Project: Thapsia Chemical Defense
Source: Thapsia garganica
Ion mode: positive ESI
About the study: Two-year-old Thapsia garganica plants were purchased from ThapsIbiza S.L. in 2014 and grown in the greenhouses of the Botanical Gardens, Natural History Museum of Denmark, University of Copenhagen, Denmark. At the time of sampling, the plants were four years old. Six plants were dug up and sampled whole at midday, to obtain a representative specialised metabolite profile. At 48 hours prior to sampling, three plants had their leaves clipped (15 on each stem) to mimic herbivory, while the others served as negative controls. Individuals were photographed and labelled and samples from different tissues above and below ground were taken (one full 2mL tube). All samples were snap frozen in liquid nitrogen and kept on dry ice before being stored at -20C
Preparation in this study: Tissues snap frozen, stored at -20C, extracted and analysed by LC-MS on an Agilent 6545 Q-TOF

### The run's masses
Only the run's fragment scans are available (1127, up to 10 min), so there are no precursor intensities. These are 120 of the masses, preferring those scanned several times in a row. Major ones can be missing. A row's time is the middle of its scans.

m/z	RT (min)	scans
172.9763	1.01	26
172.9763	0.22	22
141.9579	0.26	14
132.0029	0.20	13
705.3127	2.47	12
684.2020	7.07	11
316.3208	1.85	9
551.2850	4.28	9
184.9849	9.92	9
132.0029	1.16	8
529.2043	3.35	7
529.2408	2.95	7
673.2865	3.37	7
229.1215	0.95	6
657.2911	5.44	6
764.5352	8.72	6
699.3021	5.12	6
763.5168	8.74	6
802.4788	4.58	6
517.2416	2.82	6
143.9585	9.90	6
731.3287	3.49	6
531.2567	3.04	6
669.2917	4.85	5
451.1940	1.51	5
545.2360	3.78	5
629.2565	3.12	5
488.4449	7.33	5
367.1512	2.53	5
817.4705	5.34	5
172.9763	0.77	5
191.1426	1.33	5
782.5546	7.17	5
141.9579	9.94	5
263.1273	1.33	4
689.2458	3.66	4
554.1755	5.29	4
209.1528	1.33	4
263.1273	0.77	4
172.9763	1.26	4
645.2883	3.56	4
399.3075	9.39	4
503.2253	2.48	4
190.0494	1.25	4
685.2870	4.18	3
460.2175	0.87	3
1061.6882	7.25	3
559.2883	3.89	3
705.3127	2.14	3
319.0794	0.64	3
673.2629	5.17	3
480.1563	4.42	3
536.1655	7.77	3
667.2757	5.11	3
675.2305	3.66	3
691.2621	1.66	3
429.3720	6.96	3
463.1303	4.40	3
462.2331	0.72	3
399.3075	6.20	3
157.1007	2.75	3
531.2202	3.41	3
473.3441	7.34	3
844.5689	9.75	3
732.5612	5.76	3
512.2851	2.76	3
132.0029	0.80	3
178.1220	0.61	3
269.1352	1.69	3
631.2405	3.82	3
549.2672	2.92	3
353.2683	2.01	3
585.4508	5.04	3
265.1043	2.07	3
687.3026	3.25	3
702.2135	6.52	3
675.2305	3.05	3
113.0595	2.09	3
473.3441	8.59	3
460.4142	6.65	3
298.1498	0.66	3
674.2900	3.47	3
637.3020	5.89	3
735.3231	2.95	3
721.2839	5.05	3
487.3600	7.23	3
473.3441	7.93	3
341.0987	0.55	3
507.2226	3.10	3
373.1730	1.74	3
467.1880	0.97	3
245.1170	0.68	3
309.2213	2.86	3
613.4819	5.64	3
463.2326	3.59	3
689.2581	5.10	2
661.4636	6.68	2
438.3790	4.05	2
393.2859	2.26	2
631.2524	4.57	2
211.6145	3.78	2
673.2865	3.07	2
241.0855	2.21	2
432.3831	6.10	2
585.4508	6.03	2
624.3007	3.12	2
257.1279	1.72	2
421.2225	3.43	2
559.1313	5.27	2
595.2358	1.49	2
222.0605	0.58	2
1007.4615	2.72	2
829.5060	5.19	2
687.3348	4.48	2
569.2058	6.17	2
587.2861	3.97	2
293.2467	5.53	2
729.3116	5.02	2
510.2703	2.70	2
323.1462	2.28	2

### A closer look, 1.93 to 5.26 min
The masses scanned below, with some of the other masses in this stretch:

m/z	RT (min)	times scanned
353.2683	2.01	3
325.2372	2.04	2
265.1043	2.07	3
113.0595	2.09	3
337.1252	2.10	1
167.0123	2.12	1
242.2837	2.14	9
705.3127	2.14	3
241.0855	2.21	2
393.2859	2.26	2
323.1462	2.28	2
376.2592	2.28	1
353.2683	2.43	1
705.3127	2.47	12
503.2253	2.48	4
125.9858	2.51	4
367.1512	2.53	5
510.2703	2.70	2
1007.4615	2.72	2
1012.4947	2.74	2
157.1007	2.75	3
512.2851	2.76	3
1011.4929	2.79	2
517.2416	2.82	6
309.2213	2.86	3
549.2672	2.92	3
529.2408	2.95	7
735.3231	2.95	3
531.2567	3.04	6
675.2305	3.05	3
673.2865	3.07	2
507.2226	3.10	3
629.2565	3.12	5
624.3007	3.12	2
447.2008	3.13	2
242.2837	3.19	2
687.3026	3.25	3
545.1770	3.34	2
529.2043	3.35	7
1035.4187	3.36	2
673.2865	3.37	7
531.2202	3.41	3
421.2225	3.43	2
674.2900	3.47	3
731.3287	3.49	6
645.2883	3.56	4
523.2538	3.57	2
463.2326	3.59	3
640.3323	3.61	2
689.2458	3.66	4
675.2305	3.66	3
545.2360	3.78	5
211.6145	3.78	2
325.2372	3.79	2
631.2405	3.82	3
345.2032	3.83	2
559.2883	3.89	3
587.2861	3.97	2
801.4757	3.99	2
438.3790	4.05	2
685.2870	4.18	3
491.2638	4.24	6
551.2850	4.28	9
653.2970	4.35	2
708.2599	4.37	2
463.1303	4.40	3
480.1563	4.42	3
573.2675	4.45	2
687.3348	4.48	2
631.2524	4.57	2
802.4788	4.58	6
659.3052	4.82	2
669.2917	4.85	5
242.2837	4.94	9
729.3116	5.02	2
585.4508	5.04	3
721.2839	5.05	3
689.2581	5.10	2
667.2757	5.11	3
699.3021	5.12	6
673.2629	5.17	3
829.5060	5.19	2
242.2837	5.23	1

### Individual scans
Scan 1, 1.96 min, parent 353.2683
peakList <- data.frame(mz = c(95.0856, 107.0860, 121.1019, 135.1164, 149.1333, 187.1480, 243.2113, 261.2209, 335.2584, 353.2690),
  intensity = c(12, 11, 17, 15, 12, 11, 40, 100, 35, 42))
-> Tentatively the lipid MG 18:3 (C21H36O4, [M+H]+).
Assigned peaks:
  95.0856: C7H11+
  107.0860: C8H11+
  121.1019: C9H13+
  135.1164: C10H15+
  187.1480: C14H19+
  243.2113: C18H27+
  261.2209: C18H29O+ (C3H8O3 lost)
  335.2584: C21H35O3+ (H2O lost)
  353.2690: C21H37O4+ (precursor)

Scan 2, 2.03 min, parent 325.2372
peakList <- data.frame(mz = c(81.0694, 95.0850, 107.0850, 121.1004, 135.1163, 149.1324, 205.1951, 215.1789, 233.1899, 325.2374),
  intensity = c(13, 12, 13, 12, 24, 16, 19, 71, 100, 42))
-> Probably MG 16:3, C19H32O4, as [M+H]+.
Assigned peaks:
  81.0694: C6H9+
  95.0850: C7H11+
  107.0850: C8H11+
  121.1004: C9H13+
  135.1163: C10H15+
  149.1324: C11H17+
  205.1951: C15H25+
  215.1789: C16H23+
  233.1899: C16H25O+ (C3H8O3 lost)
  325.2374: C19H33O4+ (precursor)

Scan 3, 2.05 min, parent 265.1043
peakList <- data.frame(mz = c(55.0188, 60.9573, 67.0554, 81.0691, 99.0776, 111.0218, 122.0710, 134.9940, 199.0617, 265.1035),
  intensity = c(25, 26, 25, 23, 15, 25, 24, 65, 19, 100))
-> Tentative composition C12H18NaO5+. This scan alone may not settle the call.

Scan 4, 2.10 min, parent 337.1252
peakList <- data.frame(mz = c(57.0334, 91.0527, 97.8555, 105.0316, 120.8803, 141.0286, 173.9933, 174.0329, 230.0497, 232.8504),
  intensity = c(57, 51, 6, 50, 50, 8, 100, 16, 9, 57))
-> Ion formula C15H22NaO7+; adduct and structure open. This scan alone may not settle the call.

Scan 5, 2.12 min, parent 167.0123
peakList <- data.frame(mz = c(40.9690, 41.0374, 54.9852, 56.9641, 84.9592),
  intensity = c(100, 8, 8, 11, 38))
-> Reads as inorganic or metal-containing ion.

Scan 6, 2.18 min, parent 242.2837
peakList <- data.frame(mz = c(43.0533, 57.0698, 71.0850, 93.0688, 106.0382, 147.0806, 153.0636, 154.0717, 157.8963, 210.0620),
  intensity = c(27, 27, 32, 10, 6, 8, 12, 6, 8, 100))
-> Ion formula C16H36N+; adduct and structure open. Some main peaks are unassigned, so the spectrum may be mixed.

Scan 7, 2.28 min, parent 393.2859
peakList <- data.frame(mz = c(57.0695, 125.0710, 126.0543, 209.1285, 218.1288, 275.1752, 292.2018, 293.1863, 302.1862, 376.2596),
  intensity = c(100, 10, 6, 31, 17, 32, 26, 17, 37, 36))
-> Likely CC(C)(C)C(=O)Nc1cc(NC(=O)C(C)(C)C)cc(NC(=O)C(C)(C)C)c1 (C21H33N3O3, [M+NH4]+).
Assigned peaks:
  57.0695: C4H9+ (*C(C)(C)C)
  125.0710: C6H9N2O+
  126.0543: C6H8NO2+
  209.1285: C11H17N2O2+
  218.1288: C12H16N3O+
  275.1752: C16H23N2O2+ (*c1cc(NC(=O)C(C)(C)C)cc(NC(=O)C(C)(C)C)c1)
  292.2018: C16H26N3O2+ (*Nc1cc(NC(=O)C(C)(C)C)cc(NC(=O)C(C)(C)C)c1)
  293.1863: C16H25N2O3+
  302.1862: C19H26O3+•
  376.2596: C21H34N3O3+ (NH3 lost)
Chance of each structure for C21H33N3O3 [M+NH4]+:
  71% CC(C)(C)C(=O)Nc1cc(NC(=O)C(C)(C)C)cc(NC(=O)C(C)(C)C)c1
  4% CC(C)(C)C(=O)Nc1cccc(NC(=O)C(C)(C)C)c1NC(=O)C(C)(C)C
  25% other

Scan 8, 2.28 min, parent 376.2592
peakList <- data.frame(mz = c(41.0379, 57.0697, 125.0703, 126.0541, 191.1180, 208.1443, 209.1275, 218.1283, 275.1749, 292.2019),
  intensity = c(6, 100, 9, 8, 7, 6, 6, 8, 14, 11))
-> Appears at about the same time as scan 7, and the two masses fit one molecule, C21H33N3O3, as [M+NH4]+ there and [M+H]+ here. Likely CC(C)(C)C(=O)Nc1cc(NC(=O)C(C)(C)C)cc(NC(=O)C(C)(C)C)c1 (C21H33N3O3, [M+H]+). Class: Benzene and substituted derivatives.
Assigned peaks:
  41.0379: C3H5+
  57.0697: C4H9+ (*C(C)(C)C)
  125.0703: C6H9N2O+
  126.0541: C6H8NO2+
  191.1180: C11H15N2O+
  208.1443: C11H18N3O+
  209.1275: C11H17N2O2+
  218.1283: C12H16N3O+
  275.1749: C16H23N2O2+ (*c1cc(NC(=O)C(C)(C)C)cc(NC(=O)C(C)(C)C)c1)
  292.2019: C16H26N3O2+ (*Nc1cc(NC(=O)C(C)(C)C)cc(NC(=O)C(C)(C)C)c1)
Chance of each structure for C21H33N3O3 [M+H]+:
  72% CC(C)(C)C(=O)Nc1cc(NC(=O)C(C)(C)C)cc(NC(=O)C(C)(C)C)c1
  28% other

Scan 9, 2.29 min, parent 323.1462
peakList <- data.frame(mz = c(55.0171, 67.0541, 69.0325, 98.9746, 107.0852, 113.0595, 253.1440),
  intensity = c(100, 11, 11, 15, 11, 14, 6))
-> Tentative composition C15H24NaO6+.
Assigned peaks:
  55.0171: C3H3O+
  67.0541: C5H7+
  69.0325: C4H5O+
  107.0852: C8H11+
  113.0595: C6H9O2+
  253.1440: C14H21O4+ (CH3NaO2 lost)
Chance of each structure for C15H24O6 [M+Na]+:
  44% 2-[2-(2-prop-2-enoyloxypropoxy)propoxy]propyl prop-2-enoate, C=CC(=O)OCC(C)OCC(C)OCC(C)OC(=O)C=C
  56% other

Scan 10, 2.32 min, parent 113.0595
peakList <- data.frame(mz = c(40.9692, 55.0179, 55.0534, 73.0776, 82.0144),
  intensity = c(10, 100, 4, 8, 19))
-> Ion C6H9O2+, likely [M+H]+ of C6H8O2; structure open.
Assigned peaks:
  55.0179: C3H3O+ (C3H6O lost)
  55.0534: C4H7+ (C2H2O2 lost)

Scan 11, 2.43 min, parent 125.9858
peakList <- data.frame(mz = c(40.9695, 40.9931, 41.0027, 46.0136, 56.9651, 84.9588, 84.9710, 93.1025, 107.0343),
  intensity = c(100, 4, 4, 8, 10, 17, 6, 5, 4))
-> Reads as inorganic or metal-containing ion.

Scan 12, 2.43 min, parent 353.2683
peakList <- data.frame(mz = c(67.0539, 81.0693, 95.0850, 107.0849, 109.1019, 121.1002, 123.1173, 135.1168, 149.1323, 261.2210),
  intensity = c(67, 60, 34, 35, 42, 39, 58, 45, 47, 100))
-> Tentatively the lipid MG 18:3 (C21H36O4, [M+H]+).
Assigned peaks:
  67.0539: C5H7+
  81.0693: C6H9+
  95.0850: C7H11+
  107.0849: C8H11+
  109.1019: C8H13+
  121.1002: C9H13+
  123.1173: C9H15+
  135.1168: C10H15+
  149.1323: C11H17+
  261.2210: C18H29O+ (C3H8O3 lost)

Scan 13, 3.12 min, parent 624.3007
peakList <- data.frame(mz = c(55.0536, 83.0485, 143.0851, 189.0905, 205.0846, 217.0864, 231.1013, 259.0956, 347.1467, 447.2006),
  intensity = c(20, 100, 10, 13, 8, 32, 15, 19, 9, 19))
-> Ion C31H46NO12+, likely [M+NH4]+ of C31H42O12; structure open.
Assigned peaks:
  55.0536: C4H7+
  83.0485: C5H7O+
  143.0851: C11H11+
  189.0905: C12H13O2+
  205.0846: C12H13O3+
  217.0864: C13H13O3+
  231.1013: C14H15O3+
  259.0956: C15H15O4+
  347.1467: C19H23O6+
  447.2006: C24H31O8+

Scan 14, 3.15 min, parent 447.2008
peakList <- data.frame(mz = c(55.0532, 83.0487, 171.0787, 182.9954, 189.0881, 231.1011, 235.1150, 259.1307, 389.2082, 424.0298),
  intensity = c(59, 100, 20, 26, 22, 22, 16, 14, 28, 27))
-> Ion formula C24H31O8+; adduct and structure open.
Assigned peaks:
  55.0532: C4H7+
  83.0487: C5H7O+
  171.0787: C12H11O+
  231.1011: C14H15O3+
  259.1307: C16H19O3+

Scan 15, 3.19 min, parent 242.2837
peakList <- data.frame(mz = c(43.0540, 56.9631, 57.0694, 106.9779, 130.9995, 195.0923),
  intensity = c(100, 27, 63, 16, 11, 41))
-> Ion formula C16H36N+; adduct and structure open. Class: Organonitrogen compounds.
Assigned peaks:
  43.0540: C3H7+
  57.0694: C4H9+

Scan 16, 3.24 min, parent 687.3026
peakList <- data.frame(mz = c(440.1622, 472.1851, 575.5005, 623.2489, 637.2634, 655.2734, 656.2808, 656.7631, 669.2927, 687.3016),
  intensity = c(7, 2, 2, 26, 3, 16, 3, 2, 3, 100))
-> Ion C37H43N4O9+, likely [M+H]+ of C37H42N4O9; structure open. Class: Tetrapyrroles and derivatives.
Assigned peaks:
  472.1851: C27H26N3O5+
  623.2489: C35H35N4O7+
  637.2634: C36H37N4O7+
  655.2734: C36H39N4O8+ (CH4O lost)
  656.2808: C36H40N4O8+•
  669.2927: C37H41N4O8+ (H2O lost)
  687.3016: C37H43N4O9+ (precursor)

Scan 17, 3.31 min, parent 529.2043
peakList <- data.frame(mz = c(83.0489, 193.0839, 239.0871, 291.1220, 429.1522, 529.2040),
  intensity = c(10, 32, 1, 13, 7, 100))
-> Likely Neohelmanthicin A, CC=C(C)C(=O)OC(c1cc(OC)c2c(c1)OCO2)C(C)OC(=O)C(C)(O)C(C)OC(=O)C(C)=CC (C26H34O10, [M+Na]+). Class: Benzodioxoles.
Assigned peaks:
  83.0489: C5H7O+ (*C(=O)C(C)=CC)
  239.0871: C10H16NaO5+
  291.1220: C16H19O5+ (*C(C)C(OC(=O)C(C)=CC)c1cc(OC)c2c(c1)OCO2)
  529.2040: C26H34NaO10+ (precursor)
Chance of each structure for C26H34O10 [M+Na]+:
  73% Neohelmanthicin A, CC=C(C)C(=O)OC(c1cc(OC)c2c(c1)OCO2)C(C)OC(=O)C(C)(O)C(C)OC(=O)C(C)=CC
  3% CC=C(C)C(=O)OC(c1cc(OC)c2c(c1)OCO2)C(C)OC(=O)C(C)(OC(=O)C(C)=CC)C(C)O
  24% other

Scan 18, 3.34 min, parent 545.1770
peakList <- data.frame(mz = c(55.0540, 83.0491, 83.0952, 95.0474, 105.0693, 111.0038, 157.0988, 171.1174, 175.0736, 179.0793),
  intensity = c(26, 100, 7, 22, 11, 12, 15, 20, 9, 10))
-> Appears at about the same time as scan 17, and together they fit one molecule, C26H34O10, as [M+Na]+ there and [M+K]+ here. That would make the ion C26H34KO10+.
Assigned peaks:
  55.0540: C4H7+
  83.0491: C5H7O+
  105.0693: C8H9+
  171.1174: C13H15+
  175.0736: C11H11O2+

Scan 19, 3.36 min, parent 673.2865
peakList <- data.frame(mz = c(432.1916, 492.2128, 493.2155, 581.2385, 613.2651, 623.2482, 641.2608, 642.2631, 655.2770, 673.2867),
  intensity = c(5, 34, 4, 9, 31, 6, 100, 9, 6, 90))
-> Ion C36H41N4O9+, likely [M+H]+ of C36H40N4O9; structure open. Class: Tetrapyrroles and derivatives.
Assigned peaks:
  581.2385: C33H33N4O6+ (C3H8O3 lost)
  613.2651: C34H37N4O7+ (C2H4O2 lost)
  623.2482: C35H35N4O7+
  641.2608: C35H37N4O8+ (CH4O lost)
  655.2770: C36H39N4O8+ (H2O lost)
  673.2867: C36H41N4O9+ (precursor)

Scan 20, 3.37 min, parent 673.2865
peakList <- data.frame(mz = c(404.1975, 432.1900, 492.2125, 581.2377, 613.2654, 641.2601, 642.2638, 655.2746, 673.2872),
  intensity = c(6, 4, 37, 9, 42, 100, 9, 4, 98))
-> Ion C36H41N4O9+, likely [M+H]+ of C36H40N4O9; structure open. Class: Tetrapyrroles and derivatives.
Assigned peaks:
  432.1900: C25H26N3O4+
  581.2377: C33H33N4O6+ (C3H8O3 lost)
  613.2654: C34H37N4O7+ (C2H4O2 lost)
  641.2601: C35H37N4O8+ (CH4O lost)
  655.2746: C36H39N4O8+ (H2O lost)
  673.2872: C36H41N4O9+ (precursor)

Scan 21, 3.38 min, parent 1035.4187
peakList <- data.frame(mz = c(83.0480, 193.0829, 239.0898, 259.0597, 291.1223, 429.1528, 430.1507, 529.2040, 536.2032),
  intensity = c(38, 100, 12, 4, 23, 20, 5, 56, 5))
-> Appears at about the same time as scan 17, and the two masses fit one molecule, C26H34O10, as [M+Na]+ there and [2M+Na]+ here. That would make the ion C52H68NaO20+.
Assigned peaks:
  83.0480: C5H7O+
  193.0829: C9H14NaO3+
  259.0597: C14H11O5+
  291.1223: C16H19O5+

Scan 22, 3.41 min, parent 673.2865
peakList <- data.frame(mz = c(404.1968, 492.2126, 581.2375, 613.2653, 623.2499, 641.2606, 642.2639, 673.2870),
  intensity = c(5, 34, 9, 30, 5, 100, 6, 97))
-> Ion C36H41N4O9+, likely [M+H]+ of C36H40N4O9; structure open. Class: Tetrapyrroles and derivatives.
Assigned peaks:
  581.2375: C33H33N4O6+ (C3H8O3 lost)
  613.2653: C34H37N4O7+ (C2H4O2 lost)
  623.2499: C35H35N4O7+
  641.2606: C35H37N4O8+ (CH4O lost)
  673.2870: C36H41N4O9+ (precursor)

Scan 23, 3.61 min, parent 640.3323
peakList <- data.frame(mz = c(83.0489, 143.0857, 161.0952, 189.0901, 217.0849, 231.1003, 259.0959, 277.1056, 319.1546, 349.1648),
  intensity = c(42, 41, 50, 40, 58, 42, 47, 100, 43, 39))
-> Ion C32H50NO12+, likely [M+NH4]+ of C32H46O12; structure open.
Assigned peaks:
  83.0489: C5H7O+
  143.0857: C11H11+
  161.0952: C11H13O+
  189.0901: C12H13O2+
  217.0849: C13H13O3+
  231.1003: C14H15O3+
  259.0959: C15H15O4+
  277.1056: C15H17O5+
  319.1546: C18H23O5+
  349.1648: C19H25O6+
Chance of each structure for C32H46O12 [M+NH4]+:
  43% thapsigargicin, CC=C(C)C(=O)OC1C(C)=C2C(C1OC(=O)CCCCC)C(C)(OC(C)=O)CC(OC(=O)CCC)C1(O)C2OC(=O)C1(C)O
  7% CC=C(C)C(=O)OC1C(C)=C2C(C1OC(=O)CCCC)C(C)(OC(C)=O)CC(OC(=O)C(C)CC)C1(O)C2OC(=O)C1(C)O
  50% other

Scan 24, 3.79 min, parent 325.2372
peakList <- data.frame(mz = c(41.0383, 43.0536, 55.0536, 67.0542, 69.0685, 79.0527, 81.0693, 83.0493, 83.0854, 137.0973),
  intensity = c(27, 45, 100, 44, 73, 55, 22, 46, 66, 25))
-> Ion formula C19H33O4+; adduct and structure open.
Assigned peaks:
  41.0383: C3H5+
  43.0536: C3H7+
  55.0536: C4H7+
  67.0542: C5H7+
  69.0685: C5H9+
  81.0693: C6H9+
  83.0493: C5H7O+
  83.0854: C6H11+

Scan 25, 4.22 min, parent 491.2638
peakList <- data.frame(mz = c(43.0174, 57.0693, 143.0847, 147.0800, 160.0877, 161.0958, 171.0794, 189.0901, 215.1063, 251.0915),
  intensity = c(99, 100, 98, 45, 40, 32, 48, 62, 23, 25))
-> Ion formula C27H39O8+; adduct and structure open.
Assigned peaks:
  43.0174: C2H3O+
  57.0693: C4H9+
  143.0847: C11H11+
  147.0800: C10H11O+
  160.0877: C11H12O+•
  161.0958: C11H13O+
  171.0794: C12H11O+
  189.0901: C12H13O2+
  215.1063: C14H15O2+
  251.0915: C13H15O5+

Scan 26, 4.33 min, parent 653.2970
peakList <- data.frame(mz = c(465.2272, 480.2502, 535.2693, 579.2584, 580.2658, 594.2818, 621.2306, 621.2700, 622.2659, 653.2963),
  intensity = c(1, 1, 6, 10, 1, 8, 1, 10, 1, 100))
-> Ion C37H41N4O7+, likely [M+H]+ of C37H40N4O7; structure open. Class: Tetrapyrroles and derivatives.
Assigned peaks:
  579.2584: C34H35N4O5+ (C3H6O2 lost)
  580.2658: C36H38NO6+ (CH3N3O lost)
  621.2700: C36H37N4O6+ (CH4O lost)
  653.2963: C37H41N4O7+ (precursor)
Chance of each structure for C37H40N4O7 [M+H]+:
  15% C=Cc1c(C)c2cc3nc(c4c5nc(cc6[nH]c(cc1[nH]2)c(C)c6CC)C(C)=C5C(=O)OC4(OC)C(=O)OC)C(CCC(=O)OC)C3C
  15% C=Cc1c2[nH]c(c1C)C=C1N=C(C(=C(O)C(=O)OC)C3=NC(=CC4=NC(=C2)C(C)=C4CC)C(C)=C3C(=O)OC)C(CCC(=O)OC)C1C
  3% CCC1=C(C=O)c2cc3[nH]c(cc4nc(c5c6[nH]c(cc1n2)c(C)c6C(=O)C5(OC)C(=O)OC)C(CCC(=O)OC)C4C)c(C)c3CC (in silico)
  67% other

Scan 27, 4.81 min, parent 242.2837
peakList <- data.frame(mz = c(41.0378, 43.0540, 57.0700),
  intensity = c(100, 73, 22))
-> Ion formula C16H36N+; adduct and structure open. Class: Organonitrogen compounds.
Assigned peaks:
  41.0378: C3H5+
  43.0540: C3H7+
  57.0700: C4H9+

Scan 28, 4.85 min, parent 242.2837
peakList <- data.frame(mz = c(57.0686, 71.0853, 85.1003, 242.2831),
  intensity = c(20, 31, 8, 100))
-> Ion formula C16H36N+; adduct and structure open. Class: Organonitrogen compounds.
Assigned peaks:
  57.0686: C4H9+
  71.0853: C5H11+
  85.1003: C6H13+
  242.2831: C16H36N+ (precursor)

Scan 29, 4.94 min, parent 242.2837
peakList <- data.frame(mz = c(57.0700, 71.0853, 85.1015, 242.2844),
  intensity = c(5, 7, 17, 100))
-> Ion formula C16H36N+; adduct and structure open.
Assigned peaks:
  57.0700: C4H9+
  71.0853: C5H11+
  85.1015: C6H13+
  242.2844: C16H36N+ (precursor)

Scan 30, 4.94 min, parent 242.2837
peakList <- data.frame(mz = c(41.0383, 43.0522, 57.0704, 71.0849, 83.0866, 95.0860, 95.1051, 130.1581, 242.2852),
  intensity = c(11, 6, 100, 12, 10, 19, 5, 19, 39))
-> Ion formula C16H36N+; adduct and structure open. Class: Organonitrogen compounds.
Assigned peaks:
  41.0383: C3H5+
  57.0704: C4H9+
  71.0849: C5H11+
  130.1581: C8H20N+
  242.2852: C16H36N+ (precursor)

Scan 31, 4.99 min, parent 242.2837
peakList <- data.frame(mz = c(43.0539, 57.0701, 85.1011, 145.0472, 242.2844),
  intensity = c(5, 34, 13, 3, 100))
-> Ion formula C16H36N+; adduct and structure open. Class: Organonitrogen compounds.
Assigned peaks:
  43.0539: C3H7+
  57.0701: C4H9+
  85.1011: C6H13+
  242.2844: C16H36N+ (precursor)

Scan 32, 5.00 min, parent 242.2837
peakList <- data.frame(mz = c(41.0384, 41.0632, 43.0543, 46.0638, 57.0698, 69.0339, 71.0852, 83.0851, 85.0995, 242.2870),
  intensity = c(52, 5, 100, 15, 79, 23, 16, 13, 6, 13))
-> Ion formula C16H36N+; adduct and structure open. Class: Organonitrogen compounds.
Assigned peaks:
  41.0384: C3H5+
  43.0543: C3H7+
  46.0638: C2H8N+
  57.0698: C4H9+
  71.0852: C5H11+
  83.0851: C6H11+

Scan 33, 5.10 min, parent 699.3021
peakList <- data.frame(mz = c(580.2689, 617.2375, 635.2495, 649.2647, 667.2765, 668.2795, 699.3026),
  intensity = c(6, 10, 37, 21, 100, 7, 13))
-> Ion C38H43N4O9+, likely [M+H]+ of C38H42N4O9; structure open.
Assigned peaks:
  580.2689: C36H38NO6+
  617.2375: C36H33N4O6+
  635.2495: C36H35N4O7+
  649.2647: C37H37N4O7+
  667.2765: C37H39N4O8+ (CH4O lost)
  699.3026: C38H43N4O9+ (precursor)
Chance of each structure for C38H42N4O9 [M+H]+:
  10% COC(=O)CCC1=C(CC(=O)OC)c2cc3[nH]c(cc4nc(cc5[nH]c(cc1n2)c(CCC(=O)OC)c5CC(=O)OC)C(C)(C)C4=O)c(C)c3C
  8% COC(=O)CCC1=C(CC(=O)OC)c2cc3[nH]c(cc4nc(cc5[nH]c(cc1n2)c(CCC(=O)OC)c5CC(=O)OC)C(=O)C4(C)C)c(C)c3C
  4% CCc1c(C)c2cc3[nH]c(cc4nc(c(C(C(=O)OC)C(=O)OC)c5nc(cc1[nH]2)C(C)=C5C(=O)OC)C(CCC(=O)OC)C4C)c(C)c3C=O (in silico)
  78% other

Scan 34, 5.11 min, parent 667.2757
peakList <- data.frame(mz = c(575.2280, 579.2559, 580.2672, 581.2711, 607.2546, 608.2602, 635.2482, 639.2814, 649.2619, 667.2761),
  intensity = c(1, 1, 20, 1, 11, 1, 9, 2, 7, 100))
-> Ion C37H39N4O8+, likely [M+H]+ of C37H38N4O8; structure open.
Assigned peaks:
  575.2280: C34H31N4O5+ (C3H8O3 lost)
  607.2546: C35H35N4O6+ (C2H4O2 lost)
  635.2482: C36H35N4O7+ (CH4O lost)
  639.2814: C36H39N4O7+ (CO lost)
  649.2619: C37H37N4O7+ (H2O lost)
  667.2761: C37H39N4O8+ (precursor)

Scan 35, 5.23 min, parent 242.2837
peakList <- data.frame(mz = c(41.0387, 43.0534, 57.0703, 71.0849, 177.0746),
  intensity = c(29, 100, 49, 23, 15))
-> Ion formula C16H36N+; adduct and structure open. Class: Organonitrogen compounds.
Assigned peaks:
  41.0387: C3H5+
  43.0534: C3H7+
  57.0703: C4H9+
  71.0849: C5H11+

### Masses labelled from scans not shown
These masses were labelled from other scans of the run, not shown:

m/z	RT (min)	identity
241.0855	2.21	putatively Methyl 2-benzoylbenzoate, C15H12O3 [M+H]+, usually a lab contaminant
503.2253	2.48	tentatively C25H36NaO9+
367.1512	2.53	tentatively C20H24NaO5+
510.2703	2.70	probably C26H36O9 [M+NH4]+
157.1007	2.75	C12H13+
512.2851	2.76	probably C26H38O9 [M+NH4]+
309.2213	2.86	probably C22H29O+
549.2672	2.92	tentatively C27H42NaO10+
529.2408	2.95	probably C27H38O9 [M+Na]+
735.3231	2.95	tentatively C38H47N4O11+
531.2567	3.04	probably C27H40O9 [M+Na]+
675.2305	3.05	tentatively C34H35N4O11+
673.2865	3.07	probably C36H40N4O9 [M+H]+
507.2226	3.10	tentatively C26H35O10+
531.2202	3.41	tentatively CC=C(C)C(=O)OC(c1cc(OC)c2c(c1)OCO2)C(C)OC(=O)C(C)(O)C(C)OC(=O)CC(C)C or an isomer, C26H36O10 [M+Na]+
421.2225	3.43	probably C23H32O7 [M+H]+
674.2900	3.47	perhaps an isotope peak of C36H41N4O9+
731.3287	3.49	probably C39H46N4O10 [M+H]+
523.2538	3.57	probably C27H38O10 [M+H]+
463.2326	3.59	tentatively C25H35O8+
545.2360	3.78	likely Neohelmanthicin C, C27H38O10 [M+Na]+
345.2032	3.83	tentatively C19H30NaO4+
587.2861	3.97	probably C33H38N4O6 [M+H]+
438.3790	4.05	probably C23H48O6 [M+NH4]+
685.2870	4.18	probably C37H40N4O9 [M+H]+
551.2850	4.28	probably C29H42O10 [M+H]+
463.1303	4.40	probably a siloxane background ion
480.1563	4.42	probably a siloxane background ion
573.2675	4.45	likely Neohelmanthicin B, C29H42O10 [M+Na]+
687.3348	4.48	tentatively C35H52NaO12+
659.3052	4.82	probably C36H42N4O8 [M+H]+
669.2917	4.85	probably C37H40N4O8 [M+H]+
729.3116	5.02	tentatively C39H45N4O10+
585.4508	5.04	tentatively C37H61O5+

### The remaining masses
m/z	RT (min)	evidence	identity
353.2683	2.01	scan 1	tentatively MG 18:3, C21H36O4 [M+H]+
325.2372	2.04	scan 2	likely MG 16:3, C19H32O4 [M+H]+
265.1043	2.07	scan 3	tentatively C12H18NaO5+
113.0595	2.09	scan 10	probably C6H8O2 [M+H]+
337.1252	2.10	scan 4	probably C15H22NaO7+
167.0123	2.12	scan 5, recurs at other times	probably an inorganic or metal-containing ion (perhaps background, or a peak's tail)
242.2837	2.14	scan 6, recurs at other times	probably C16H36N+ (the spectrum may be mixed) (perhaps background, or a peak's tail)
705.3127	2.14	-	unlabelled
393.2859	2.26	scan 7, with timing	probably [M+NH4]+ of the molecule that gives 376.2592 (C21H33N3O3), usually a lab contaminant
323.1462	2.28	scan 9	tentatively C15H24NaO6+
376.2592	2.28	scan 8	likely CC(C)(C)C(=O)Nc1cc(NC(=O)C(C)(C)C)cc(NC(=O)C(C)(C)C)c1, C21H33N3O3 [M+H]+, usually a lab contaminant
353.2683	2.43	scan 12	tentatively MG 18:3, C21H36O4 [M+H]+
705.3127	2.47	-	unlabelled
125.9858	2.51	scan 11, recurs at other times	probably an inorganic or metal-containing ion (perhaps background, or a peak's tail)
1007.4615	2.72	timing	probably [2M+Na]+ of the molecule that gives 510.2703 (C26H36O9)
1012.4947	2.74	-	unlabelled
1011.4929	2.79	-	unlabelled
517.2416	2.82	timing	probably [M+Na]+ of the molecule that gives 512.2851 (C26H38O9)
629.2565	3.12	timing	probably [M+Na]+ of the molecule that gives 624.3007 (C31H42O12)
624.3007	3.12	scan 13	probably C31H42O12 [M+NH4]+
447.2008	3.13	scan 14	C24H31O8+
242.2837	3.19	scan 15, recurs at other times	C16H36N+ (perhaps background, or a peak's tail)
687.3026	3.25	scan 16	probably C37H42N4O9 [M+H]+
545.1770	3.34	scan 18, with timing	probably [M+K]+ of the molecule that gives 529.2043 (likely Neohelmanthicin A)
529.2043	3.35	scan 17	likely Neohelmanthicin A, C26H34O10 [M+Na]+
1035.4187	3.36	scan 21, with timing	probably [2M+Na]+ of the molecule that gives 529.2043 (likely Neohelmanthicin A)
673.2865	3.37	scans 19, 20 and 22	probably C36H40N4O9 [M+H]+
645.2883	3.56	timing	probably [M+Na]+ of the molecule that gives 640.3323 (C32H46O12)
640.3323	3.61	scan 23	probably C32H46O12 [M+NH4]+
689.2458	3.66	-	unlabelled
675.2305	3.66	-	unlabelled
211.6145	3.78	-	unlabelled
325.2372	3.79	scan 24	C19H33O4+
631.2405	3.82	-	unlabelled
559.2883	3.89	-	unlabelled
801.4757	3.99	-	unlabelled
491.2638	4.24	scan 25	C27H39O8+
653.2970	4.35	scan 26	probably C37H40N4O7 [M+H]+
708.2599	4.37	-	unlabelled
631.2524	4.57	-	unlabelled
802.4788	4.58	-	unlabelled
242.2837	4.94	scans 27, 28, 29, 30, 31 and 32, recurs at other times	C16H36N+ (perhaps background, or a peak's tail)
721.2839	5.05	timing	probably [M+Na]+ of the molecule that gives 699.3021 (C38H42N4O9)
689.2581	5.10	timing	probably [M+Na]+ of the molecule that gives 667.2757 (C37H38N4O8)
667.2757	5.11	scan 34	probably C37H38N4O8 [M+H]+
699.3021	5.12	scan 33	probably C38H42N4O9 [M+H]+
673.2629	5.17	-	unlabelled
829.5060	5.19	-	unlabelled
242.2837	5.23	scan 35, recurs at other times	C16H36N+ (perhaps background, or a peak's tail)

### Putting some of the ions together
- At 2.28 min, 2 masses probably come from one molecule, likely CC(C)(C)C(=O)Nc1cc(NC(=O)C(C)(C)C)cc(NC(=O)C(C)(C)C)c1 (C21H33N3O3), usually a lab contaminant: 376.2592 [M+H]+ and 393.2859 [M+NH4]+.
- At 2.70 min, 2 masses probably come from one molecule, C26H36O9: 510.2703 [M+NH4]+ and 1007.4615 [2M+Na]+.
- At 2.76 min, 2 masses probably come from one molecule, C26H38O9: 512.2851 [M+NH4]+ and 517.2416 [M+Na]+.
- At 3.12 min, 2 masses probably come from one molecule, C31H42O12: 624.3007 [M+NH4]+ and 629.2565 [M+Na]+.
- At 3.35 min, 3 masses probably come from one molecule, likely Neohelmanthicin A (C26H34O10): 529.2043 [M+Na]+, 545.1770 [M+K]+ and 1035.4187 [2M+Na]+.
- At 3.61 min, 2 masses probably come from one molecule, C32H46O12: 640.3323 [M+NH4]+ and 645.2883 [M+Na]+.
- At 5.11 min, 2 masses probably come from one molecule, C37H38N4O8: 667.2757 [M+H]+ and 689.2581 [M+Na]+.
- At 5.12 min, 2 masses probably come from one molecule, C38H42N4O9: 699.3021 [M+H]+ and 721.2839 [M+Na]+.